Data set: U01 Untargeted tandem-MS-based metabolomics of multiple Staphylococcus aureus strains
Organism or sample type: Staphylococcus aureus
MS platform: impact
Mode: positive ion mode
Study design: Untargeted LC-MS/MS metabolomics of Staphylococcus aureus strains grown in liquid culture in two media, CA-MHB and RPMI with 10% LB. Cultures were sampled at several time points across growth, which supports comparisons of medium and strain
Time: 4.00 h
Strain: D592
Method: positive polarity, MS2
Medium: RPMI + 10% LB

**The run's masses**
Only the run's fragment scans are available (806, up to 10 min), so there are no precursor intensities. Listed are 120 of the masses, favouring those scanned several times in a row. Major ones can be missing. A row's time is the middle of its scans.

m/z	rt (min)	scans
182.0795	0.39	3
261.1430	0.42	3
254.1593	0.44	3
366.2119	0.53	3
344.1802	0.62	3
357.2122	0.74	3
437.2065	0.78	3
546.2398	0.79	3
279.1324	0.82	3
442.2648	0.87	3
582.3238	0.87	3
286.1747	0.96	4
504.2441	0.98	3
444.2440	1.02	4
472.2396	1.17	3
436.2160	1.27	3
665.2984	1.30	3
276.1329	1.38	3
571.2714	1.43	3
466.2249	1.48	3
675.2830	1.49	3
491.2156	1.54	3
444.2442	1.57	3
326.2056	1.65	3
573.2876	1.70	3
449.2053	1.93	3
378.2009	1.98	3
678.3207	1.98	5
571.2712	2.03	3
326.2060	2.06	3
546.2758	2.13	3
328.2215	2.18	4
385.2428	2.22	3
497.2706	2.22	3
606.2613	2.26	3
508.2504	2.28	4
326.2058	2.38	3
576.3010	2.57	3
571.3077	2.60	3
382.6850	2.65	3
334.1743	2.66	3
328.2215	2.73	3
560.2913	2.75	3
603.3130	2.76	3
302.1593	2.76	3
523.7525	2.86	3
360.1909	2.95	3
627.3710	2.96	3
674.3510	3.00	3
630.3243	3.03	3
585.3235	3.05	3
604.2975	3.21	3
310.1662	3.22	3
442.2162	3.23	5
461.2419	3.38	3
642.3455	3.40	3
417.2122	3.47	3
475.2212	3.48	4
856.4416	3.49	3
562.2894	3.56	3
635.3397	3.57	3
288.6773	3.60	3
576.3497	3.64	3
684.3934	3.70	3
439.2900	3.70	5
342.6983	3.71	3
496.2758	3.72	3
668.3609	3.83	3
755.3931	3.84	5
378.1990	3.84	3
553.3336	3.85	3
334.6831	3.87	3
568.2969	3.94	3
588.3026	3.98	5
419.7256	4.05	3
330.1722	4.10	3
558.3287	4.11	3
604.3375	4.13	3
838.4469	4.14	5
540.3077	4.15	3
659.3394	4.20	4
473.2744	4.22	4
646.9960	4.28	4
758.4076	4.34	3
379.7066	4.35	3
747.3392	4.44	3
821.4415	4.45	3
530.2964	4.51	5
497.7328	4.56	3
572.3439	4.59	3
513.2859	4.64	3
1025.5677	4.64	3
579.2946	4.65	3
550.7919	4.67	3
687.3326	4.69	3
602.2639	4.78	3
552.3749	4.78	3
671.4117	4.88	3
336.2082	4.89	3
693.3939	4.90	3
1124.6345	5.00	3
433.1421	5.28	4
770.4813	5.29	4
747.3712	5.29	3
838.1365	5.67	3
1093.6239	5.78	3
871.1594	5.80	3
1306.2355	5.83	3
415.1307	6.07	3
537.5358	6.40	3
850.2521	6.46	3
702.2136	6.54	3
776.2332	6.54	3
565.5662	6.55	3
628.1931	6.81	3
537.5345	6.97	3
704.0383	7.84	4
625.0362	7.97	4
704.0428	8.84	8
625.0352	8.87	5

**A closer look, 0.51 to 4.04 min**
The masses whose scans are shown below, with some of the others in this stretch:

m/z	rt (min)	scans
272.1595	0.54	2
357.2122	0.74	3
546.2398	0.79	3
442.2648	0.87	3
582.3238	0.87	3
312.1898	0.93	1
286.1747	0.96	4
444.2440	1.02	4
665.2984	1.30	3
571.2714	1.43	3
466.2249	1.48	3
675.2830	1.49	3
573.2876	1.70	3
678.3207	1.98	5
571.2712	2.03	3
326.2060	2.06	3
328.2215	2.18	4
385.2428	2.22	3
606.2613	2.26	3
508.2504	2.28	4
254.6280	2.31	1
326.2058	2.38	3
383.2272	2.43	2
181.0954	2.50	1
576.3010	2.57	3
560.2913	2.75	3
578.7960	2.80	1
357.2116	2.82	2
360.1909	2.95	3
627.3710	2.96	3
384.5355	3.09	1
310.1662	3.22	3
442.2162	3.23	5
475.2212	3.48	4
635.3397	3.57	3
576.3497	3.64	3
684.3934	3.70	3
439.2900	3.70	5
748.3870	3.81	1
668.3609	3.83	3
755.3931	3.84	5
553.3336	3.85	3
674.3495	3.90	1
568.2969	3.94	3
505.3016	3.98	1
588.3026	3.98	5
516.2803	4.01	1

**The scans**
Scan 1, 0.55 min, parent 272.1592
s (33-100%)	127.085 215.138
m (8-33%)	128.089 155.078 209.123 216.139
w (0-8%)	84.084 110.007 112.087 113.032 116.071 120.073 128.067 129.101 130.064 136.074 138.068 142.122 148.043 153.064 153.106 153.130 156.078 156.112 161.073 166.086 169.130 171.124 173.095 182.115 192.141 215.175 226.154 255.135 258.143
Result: [M+H]+ of C12H21N3O4; a weak lead is Gly-Pro-Val, CC(C)C(NC(=O)C1CCCN1C(=O)CN)C(=O)O or something close to it. (p = 0.64).
Peak formulas, by exact mass:
  m/z 215.138 C10H19N2O3+ (C2H3NO lost)
  m/z 166.086 C9H12NO2+ (C3H10N2O2 lost)
  m/z 142.122 C8H16NO+ (C4H6N2O3 lost)
  m/z 136.074 C8H10NO+ (C4H12N2O3 lost)
  m/z 127.085 C6H11N2O+ (C6H11NO3 lost)
  m/z 112.087 C5H10N3+ (C7H12O4 lost)

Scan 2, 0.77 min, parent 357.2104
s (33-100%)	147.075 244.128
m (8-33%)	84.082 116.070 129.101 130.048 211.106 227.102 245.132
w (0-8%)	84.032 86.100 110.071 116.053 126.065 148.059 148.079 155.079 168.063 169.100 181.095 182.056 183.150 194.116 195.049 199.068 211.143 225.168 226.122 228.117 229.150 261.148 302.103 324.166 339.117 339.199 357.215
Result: [M+H]+ of C16H28N4O5; a weak lead is Ile-Pro-Gln, CCC(C)C(N)C(=O)N1CCCC1C(=O)NC(CCC(N)=O)C(=O)O or something close to it. This scan alone may not settle the call. (p = 0.52).
Possible structures for C16H28N4O5 [M+H]+ (probability):
  Ile-Pro-Gln, CCC(C)C(N)C(=O)N1CCCC1C(=O)NC(CCC(N)=O)C(=O)O 35%
  Leu-Pro-Gln, CC(C)CC(N)C(=O)N1CCCC1C(=O)NC(CCC(N)=O)C(=O)O 18%
  none of these 47%
Peak formulas, by exact mass:
  m/z 357.215 C16H29N4O5+ (precursor)
  m/z 244.128 C10H18N3O4+ (C6H11NO lost)
  m/z 227.102 C10H15N2O4+ (C6H14N2O lost)
  m/z 225.168 C11H21N4O+ (C5H8O4 lost)
  m/z 211.106 C10H15N2O3+ (C6H14N2O2 lost)
  m/z 181.095 C9H13N2O2+ (C7H16N2O3 lost)
  m/z 169.100 C13H13+
  m/z 147.075 C5H11N2O3+
  m/z 129.101 C6H13N2O+
  m/z 126.065 C5H8N3O+
  m/z 116.070 C5H10NO2+
  m/z 110.071 C5H8N3+
  m/z 84.082 C5H10N+

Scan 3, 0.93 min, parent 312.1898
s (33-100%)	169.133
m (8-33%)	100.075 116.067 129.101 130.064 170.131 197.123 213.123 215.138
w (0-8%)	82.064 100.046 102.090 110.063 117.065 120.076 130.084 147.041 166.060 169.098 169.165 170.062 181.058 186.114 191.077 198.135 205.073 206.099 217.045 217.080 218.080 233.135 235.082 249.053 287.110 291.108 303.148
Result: [M+H]+ of C15H25N3O4; a weak lead is Val-pro-pro, CC(C)C(N)C(=O)N1CCCC1C(=O)N1CCCC1C(=O)O or something close to it. This scan alone may not settle the call. (p = 0.62).
Possible structures for C15H25N3O4 [M+H]+ (probability):
  Val-pro-pro, CC(C)C(N)C(=O)N1CCCC1C(=O)N1CCCC1C(=O)O 27%
  Pro-Val-Pro, CC(C)C(NC(=O)C1CCCN1)C(=O)N1CCCC1C(=O)O 5%
  none of these 68%
Peak formulas, by exact mass:
  m/z 215.138 C10H19N2O3+ (C5H7NO lost)
  m/z 213.123 C10H17N2O3+ (C5H9NO lost)
  m/z 169.133 C9H17N2O+ (C6H9NO3 lost)
  m/z 166.060 C7H8N3O2+ (C8H18O2 lost)
  m/z 130.064 C9H8N+
  m/z 129.101 C6H13N2O+ (C9H13NO3 lost)
  m/z 120.076 C3H10N3O2+ (C12H16O2 lost)
  m/z 117.065 C4H9N2O2+ (C11H17NO2 lost)
  m/z 102.090 C5H12NO+
  m/z 100.075 C5H10NO+
  m/z 82.064 C5H8N+

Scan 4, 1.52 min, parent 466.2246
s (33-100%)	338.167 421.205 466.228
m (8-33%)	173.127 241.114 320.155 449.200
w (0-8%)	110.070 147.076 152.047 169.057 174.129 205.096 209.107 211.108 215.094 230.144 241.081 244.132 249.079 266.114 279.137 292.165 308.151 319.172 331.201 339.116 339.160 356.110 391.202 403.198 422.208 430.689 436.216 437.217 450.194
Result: C19H33N5NaO7+; most likely C19H33N5O7 as [M+Na]+. No structure assigned. This scan alone may not settle the call. (p = 0.90).
Peak formulas, by exact mass:
  m/z 466.228 C19H33N5NaO7+ (precursor)
  m/z 450.194 C18H29N5NaO7+ (CH4 lost)
  m/z 449.200 C19H30N4NaO7+ (NH3 lost)
  m/z 436.216 C18H31N5NaO6+ (CH2O lost)
  m/z 421.205 C18H30N4NaO6+ (CH3NO lost)
  m/z 339.160 C13H24N4NaO5+ (C6H9NO2 lost)
  m/z 249.079 C5H14N4NaO6+
  m/z 244.132 C15H18NO2+
  m/z 209.107 C14H13N2+
  m/z 173.127 C8H17N2O2+
  m/z 152.047 C9H7NNa+
  m/z 147.076 C5H11N2O3+

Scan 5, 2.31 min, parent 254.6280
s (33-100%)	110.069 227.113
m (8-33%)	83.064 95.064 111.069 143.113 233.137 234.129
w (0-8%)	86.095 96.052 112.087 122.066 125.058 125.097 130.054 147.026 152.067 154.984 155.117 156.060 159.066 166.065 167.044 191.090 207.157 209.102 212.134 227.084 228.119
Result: No formula scored well. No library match.

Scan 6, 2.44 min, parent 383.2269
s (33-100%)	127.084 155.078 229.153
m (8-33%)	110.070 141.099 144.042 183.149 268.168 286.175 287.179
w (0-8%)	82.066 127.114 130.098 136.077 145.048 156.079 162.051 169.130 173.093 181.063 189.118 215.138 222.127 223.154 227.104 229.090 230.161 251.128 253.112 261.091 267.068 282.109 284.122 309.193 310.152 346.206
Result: C18H31N4O5+; most likely C18H30N4O5 as [M+H]+. No structure assigned. (p = 0.83).
Possible structures for C18H30N4O5 [M+H]+ (probability):
  CC(C)CC(NC(=O)C1CCCN1C(=O)CNC(=O)C1CCCN1)C(=O)O (in silico) 5%
  CCC(C)C(NC(=O)C1CCCN1C(=O)CNC(=O)C1CCCN1)C(=O)O (in silico) 5%
  none of these 90%
Peak formulas, by exact mass:
  m/z 286.175 C13H24N3O4+ (C5H7NO lost)
  m/z 284.122 C12H18N3O5+ (C6H13N lost)
  m/z 229.153 C11H21N2O3+ (C7H10N2O2 lost)
  m/z 229.090 C8H13N4O4+ (C10H18O lost)
  m/z 227.104 C15H15O2+
  m/z 222.127 C16H16N+
  m/z 215.138 C10H19N2O3+ (C8H12N2O2 lost)
  m/z 183.149 C10H19N2O+
  m/z 173.093 C7H13N2O3+
  m/z 110.070 C5H8N3+
  m/z 82.066 C5H8N+

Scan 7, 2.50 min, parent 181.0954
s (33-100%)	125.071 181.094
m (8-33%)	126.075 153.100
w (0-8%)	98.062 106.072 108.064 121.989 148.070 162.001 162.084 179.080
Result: Ion formula C9H13N2O2+; adduct and structure open. This scan alone may not settle the call. (p = 0.96).
Peak formulas, by exact mass:
  m/z 181.094 C9H13N2O2+ (precursor)
  m/z 153.100 C8H13N2O+ (CO lost)
  m/z 125.071 C6H9N2O+ (C3H4O lost)

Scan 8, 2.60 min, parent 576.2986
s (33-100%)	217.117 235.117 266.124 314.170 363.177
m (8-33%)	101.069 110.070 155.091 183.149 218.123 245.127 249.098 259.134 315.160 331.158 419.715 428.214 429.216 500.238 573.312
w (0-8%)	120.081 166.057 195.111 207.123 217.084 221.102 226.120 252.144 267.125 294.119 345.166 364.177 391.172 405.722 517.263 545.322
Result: Fragments with one fitting formula: 120.081 C8H10N+, 101.069 C4H9N2O+. No formula scored well. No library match.

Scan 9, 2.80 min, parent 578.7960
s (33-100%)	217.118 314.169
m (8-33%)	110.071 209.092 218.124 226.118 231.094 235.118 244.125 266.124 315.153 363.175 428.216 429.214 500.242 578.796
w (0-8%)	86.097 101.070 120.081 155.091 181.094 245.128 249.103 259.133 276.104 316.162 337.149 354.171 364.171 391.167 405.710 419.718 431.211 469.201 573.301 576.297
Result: Fragments with one fitting formula: 120.081 C8H10N+, 101.070 C4H9N2O+, 86.097 C5H12N+. No formula scored well. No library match.

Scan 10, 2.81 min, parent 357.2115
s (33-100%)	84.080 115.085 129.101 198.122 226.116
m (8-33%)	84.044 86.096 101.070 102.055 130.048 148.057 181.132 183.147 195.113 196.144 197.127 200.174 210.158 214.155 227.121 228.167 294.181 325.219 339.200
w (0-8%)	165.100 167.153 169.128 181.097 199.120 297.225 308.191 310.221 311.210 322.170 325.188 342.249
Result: C16H29N4O5+; most likely C16H28N4O5 as [M+H]+. No structure assigned. (p = 0.90).
Possible structures for C16H28N4O5 [M+H]+ (probability):
  Pro-Gln-Ile, CCC(C)C(NC(=O)C(CCC(N)=O)NC(=O)C1CCCN1)C(=O)O 16%
  none of these 84%
Peak formulas, by exact mass:
  m/z 339.200 C16H27N4O4+ (H2O lost)
  m/z 325.188 C15H25N4O4+ (CH4O lost)
  m/z 294.181 C15H24N3O3+ (CH5NO2 lost)
  m/z 226.116 C10H16N3O3+ (C6H13NO2 lost)
  m/z 214.155 C10H20N3O2+ (C6H9NO3 lost)
  m/z 210.158 C11H20N3O+ (C5H9NO4 lost)
  m/z 200.174 C10H22N3O+ (C6H7NO4 lost)
  m/z 198.122 C9H16N3O2+ (C7H13NO3 lost)
  m/z 197.127 C10H17N2O2+ (C6H12N2O3 lost)
  m/z 196.144 C10H18N3O+ (C6H11NO4 lost)
  m/z 195.113 C10H15N2O2+ (C6H14N2O3 lost)
  m/z 183.147 C10H19N2O+ (C6H10N2O4 lost)
  m/z 181.132 C10H17N2O+ (C6H12N2O4 lost)
  m/z 181.097 C9H13N2O2+ (C7H16N2O3 lost)
  m/z 167.153 C10H19N2+ (C6H10N2O5 lost)
  m/z 129.101 C6H13N2O+
  m/z 115.085 C5H11N2O+
  m/z 102.055 C4H8NO2+
  m/z 101.070 C4H9N2O+
  m/z 86.096 C5H12N+
  m/z 84.080 C5H10N+
  m/z 84.044 C4H6NO+

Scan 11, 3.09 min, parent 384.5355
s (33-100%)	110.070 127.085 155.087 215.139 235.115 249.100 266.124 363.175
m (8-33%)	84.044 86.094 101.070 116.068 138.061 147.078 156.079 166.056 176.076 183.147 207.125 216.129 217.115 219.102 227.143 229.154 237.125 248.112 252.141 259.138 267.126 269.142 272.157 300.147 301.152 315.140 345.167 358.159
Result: Fragments with one fitting formula: 101.070 C4H9N2O+, 84.044 C4H6NO+. Possible markers: 84.044 (glutamate or glutamine fragment). No formula scored well. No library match.

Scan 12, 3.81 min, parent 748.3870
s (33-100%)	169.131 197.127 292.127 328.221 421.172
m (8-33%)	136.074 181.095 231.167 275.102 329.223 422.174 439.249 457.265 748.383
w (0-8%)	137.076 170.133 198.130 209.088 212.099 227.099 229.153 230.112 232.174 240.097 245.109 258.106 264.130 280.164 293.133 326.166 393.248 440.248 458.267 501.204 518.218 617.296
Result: [M+H]+ of C35H53N7O11; a weak lead is CC(C)CC(NC(=O)C(NC(=O)C1CCCN1C(=O)C(CCC(=O)O)NC(=O)C(CCC(N)=O)NC(=O)C(N)Cc1ccc(O)cc1)C(C)C)C(=O)O or something close to it. (p = 0.52). Class: Carboxylic acids and derivatives.
Peak formulas, by exact mass:
  m/z 748.383 C35H54N7O11+ (precursor)
  m/z 280.164 C14H22N3O3+
  m/z 245.109 C5H17N4O7+
  m/z 229.153 C11H21N2O3+
  m/z 197.127 C10H17N2O2+

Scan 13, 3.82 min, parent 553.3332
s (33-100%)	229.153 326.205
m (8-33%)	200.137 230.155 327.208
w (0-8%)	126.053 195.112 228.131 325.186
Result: [M+H]+ of C26H44N6O7; a weak lead is CCC(C)C(NC(=O)C(N)CC(N)=O)C(=O)N1CCCC1C(=O)N1CCCC1C(=O)NC(CC(C)C)C(=O)O or something close to it. (p = 0.52). Class: Polypeptides.
Peak formulas, by exact mass:
  m/z 326.205 C16H28N3O4+
  m/z 229.153 C11H21N2O3+

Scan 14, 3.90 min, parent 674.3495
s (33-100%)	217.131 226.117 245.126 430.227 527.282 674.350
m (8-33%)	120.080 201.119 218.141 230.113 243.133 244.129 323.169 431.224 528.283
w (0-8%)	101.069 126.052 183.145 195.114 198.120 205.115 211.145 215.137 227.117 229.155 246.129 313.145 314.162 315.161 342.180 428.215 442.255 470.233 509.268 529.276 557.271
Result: Likely CC(C)C(NC(=O)C(CO)NC(=O)C(CCC(N)=O)NC(=O)C1CCCN1C(=O)C1CCCN1C(=O)C(N)Cc1ccccc1)C(=O)O or a close isomer (C32H47N7O9, [M+H]+). (p = 0.72). Class: Polypeptides.
Peak formulas, by exact mass:
  m/z 674.350 C32H48N7O9+ (precursor)
  m/z 430.227 C18H32N5O7+
  m/z 342.180 C19H24N3O3+
  m/z 245.126 C14H17N2O2+
  m/z 229.155 C11H21N2O3+
  m/z 226.117 C10H16N3O3+
  m/z 217.131 C13H17N2O+
  m/z 211.145 C11H19N2O2+
  m/z 195.114 C15H15+
  m/z 120.080 C8H10N+
  m/z 101.069 C4H9N2O+

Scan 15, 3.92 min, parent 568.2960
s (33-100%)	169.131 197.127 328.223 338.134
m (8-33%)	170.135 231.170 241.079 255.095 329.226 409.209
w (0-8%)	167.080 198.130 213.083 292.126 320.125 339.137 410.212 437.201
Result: C26H42N5O9+; most likely C26H41N5O9 as [M+H]+. No structure assigned. (p = 0.80). Class: Polypeptides.
Peak formulas, by exact mass:
  m/z 437.201 C20H29N4O7+ (C6H13NO2 lost)
  m/z 338.134 C15H20N3O6+
  m/z 231.170 C11H23N2O3+
  m/z 197.127 C10H17N2O2+
  m/z 167.080 C8H11N2O2+

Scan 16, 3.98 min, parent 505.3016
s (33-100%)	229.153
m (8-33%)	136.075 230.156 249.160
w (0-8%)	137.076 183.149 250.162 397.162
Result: [M+H]+ of C26H40N4O6; a weak lead is CCC(C)C(NC(=O)C1CCCN1C(=O)C(NC(=O)C(N)Cc1ccc(O)cc1)C(C)CC)C(=O)O or something close to it. (p = 0.53).
Possible structures for C26H40N4O6 [M+H]+ (probability):
  CCC(C)C(NC(=O)C1CCCN1C(=O)C(NC(=O)C(N)Cc1ccc(O)cc1)C(C)CC)C(=O)O 38%
  CCC(C)C(NC(=O)C1CCCN1C(=O)C(CC(C)C)NC(=O)C(N)Cc1ccc(O)cc1)C(=O)O (in silico) 3%
  CCC(C)C(NC(=O)C(N)Cc1ccc(O)cc1)C(=O)N1CCCC1C(=O)NC(CC(C)C)C(=O)O (in silico) 3%
  none of these 56%
Peak formulas, by exact mass:
  m/z 229.153 C11H21N2O3+
  m/z 183.149 C10H19N2O+
  m/z 136.075 C8H10NO+

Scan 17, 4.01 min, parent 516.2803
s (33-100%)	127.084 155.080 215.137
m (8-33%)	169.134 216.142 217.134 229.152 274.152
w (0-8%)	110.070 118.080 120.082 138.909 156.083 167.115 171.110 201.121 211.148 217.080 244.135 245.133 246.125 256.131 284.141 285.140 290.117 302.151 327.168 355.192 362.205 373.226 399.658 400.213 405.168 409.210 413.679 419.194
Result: C26H38N5O6+; most likely C26H37N5O6 as [M+H]+. No structure assigned. (p = 0.90). Class: Polypeptides. This scan alone may not settle the call.
Possible structures for C26H37N5O6 [M+H]+ (probability):
  CC(C)C(NC(=O)C1CCCN1C(=O)C(Cc1ccccc1)NC(=O)C1CCCN1C(=O)CN)C(=O)O (in silico) 16%
  none of these 84%
Peak formulas, by exact mass:
  m/z 419.194 C25H27N2O4+
  m/z 409.210 C24H29N2O4+ (C2H9N3O2 lost)
  m/z 373.226 C25H29N2O+
  m/z 362.205 C19H28N3O4+ (C7H10N2O2 lost)
  m/z 217.134 C13H17N2O+
  m/z 217.080 C8H13N2O5+
  m/z 215.137 C10H19N2O3+
  m/z 211.148 C16H19+
  m/z 155.080 C7H11N2O2+
  m/z 110.070 C5H8N3+

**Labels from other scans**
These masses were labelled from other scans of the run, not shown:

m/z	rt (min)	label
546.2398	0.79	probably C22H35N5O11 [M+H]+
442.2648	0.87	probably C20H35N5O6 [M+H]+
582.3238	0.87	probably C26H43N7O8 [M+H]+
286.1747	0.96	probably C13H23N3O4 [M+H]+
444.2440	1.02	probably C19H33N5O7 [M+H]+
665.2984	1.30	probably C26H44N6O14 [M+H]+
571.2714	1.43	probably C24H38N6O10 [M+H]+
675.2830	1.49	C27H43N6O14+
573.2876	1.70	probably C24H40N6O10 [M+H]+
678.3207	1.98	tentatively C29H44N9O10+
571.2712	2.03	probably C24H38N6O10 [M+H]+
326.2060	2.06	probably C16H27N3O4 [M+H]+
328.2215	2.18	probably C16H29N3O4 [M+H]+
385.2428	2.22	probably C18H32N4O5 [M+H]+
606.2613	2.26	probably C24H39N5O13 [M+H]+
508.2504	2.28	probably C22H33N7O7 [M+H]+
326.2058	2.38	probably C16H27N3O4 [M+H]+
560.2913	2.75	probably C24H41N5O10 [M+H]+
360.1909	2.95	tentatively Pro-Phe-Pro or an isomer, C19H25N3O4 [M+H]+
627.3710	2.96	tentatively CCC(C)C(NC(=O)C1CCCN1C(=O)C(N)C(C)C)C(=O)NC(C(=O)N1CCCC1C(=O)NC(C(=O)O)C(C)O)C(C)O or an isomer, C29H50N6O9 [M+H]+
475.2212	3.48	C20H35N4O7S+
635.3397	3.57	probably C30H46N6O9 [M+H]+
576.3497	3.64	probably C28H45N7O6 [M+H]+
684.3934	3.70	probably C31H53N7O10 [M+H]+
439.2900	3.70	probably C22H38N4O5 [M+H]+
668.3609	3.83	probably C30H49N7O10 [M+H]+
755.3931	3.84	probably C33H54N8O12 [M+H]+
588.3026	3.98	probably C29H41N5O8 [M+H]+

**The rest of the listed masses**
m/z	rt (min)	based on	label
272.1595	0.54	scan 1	tentatively Gly-Pro-Val or an isomer, C12H21N3O4 [M+H]+
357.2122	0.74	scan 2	tentatively Ile-Pro-Gln or an isomer, C16H28N4O5 [M+H]+
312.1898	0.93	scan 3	tentatively Val-pro-pro or an isomer, C15H25N3O4 [M+H]+
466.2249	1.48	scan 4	probably C19H33N5O7 [M+Na]+
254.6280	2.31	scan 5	unlabelled
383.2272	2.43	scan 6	probably C18H30N4O5 [M+H]+
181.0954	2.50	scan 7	probably C9H13N2O2+
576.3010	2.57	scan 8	unlabelled
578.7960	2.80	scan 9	unlabelled
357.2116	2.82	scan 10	probably C16H28N4O5 [M+H]+
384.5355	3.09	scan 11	unlabelled
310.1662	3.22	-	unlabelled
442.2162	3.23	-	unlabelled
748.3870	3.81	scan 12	tentatively CC(C)CC(NC(=O)C(NC(=O)C1CCCN1C(=O)C(CCC(=O)O)NC(=O)C(CCC(N)=O)NC(=O)C(N)Cc1ccc(O)cc1)C(C)C)C(=O)O or an isomer, C35H53N7O11 [M+H]+
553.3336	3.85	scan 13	tentatively CCC(C)C(NC(=O)C(N)CC(N)=O)C(=O)N1CCCC1C(=O)N1CCCC1C(=O)NC(CC(C)C)C(=O)O or an isomer, C26H44N6O7 [M+H]+
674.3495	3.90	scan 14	likely CC(C)C(NC(=O)C(CO)NC(=O)C(CCC(N)=O)NC(=O)C1CCCN1C(=O)C1CCCN1C(=O)C(N)Cc1ccccc1)C(=O)O or an isomer, C32H47N7O9 [M+H]+
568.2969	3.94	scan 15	probably C26H41N5O9 [M+H]+
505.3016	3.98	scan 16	tentatively CCC(C)C(NC(=O)C1CCCN1C(=O)C(NC(=O)C(N)Cc1ccc(O)cc1)C(C)CC)C(=O)O or an isomer, C26H40N4O6 [M+H]+
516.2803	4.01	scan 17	probably C26H37N5O6 [M+H]+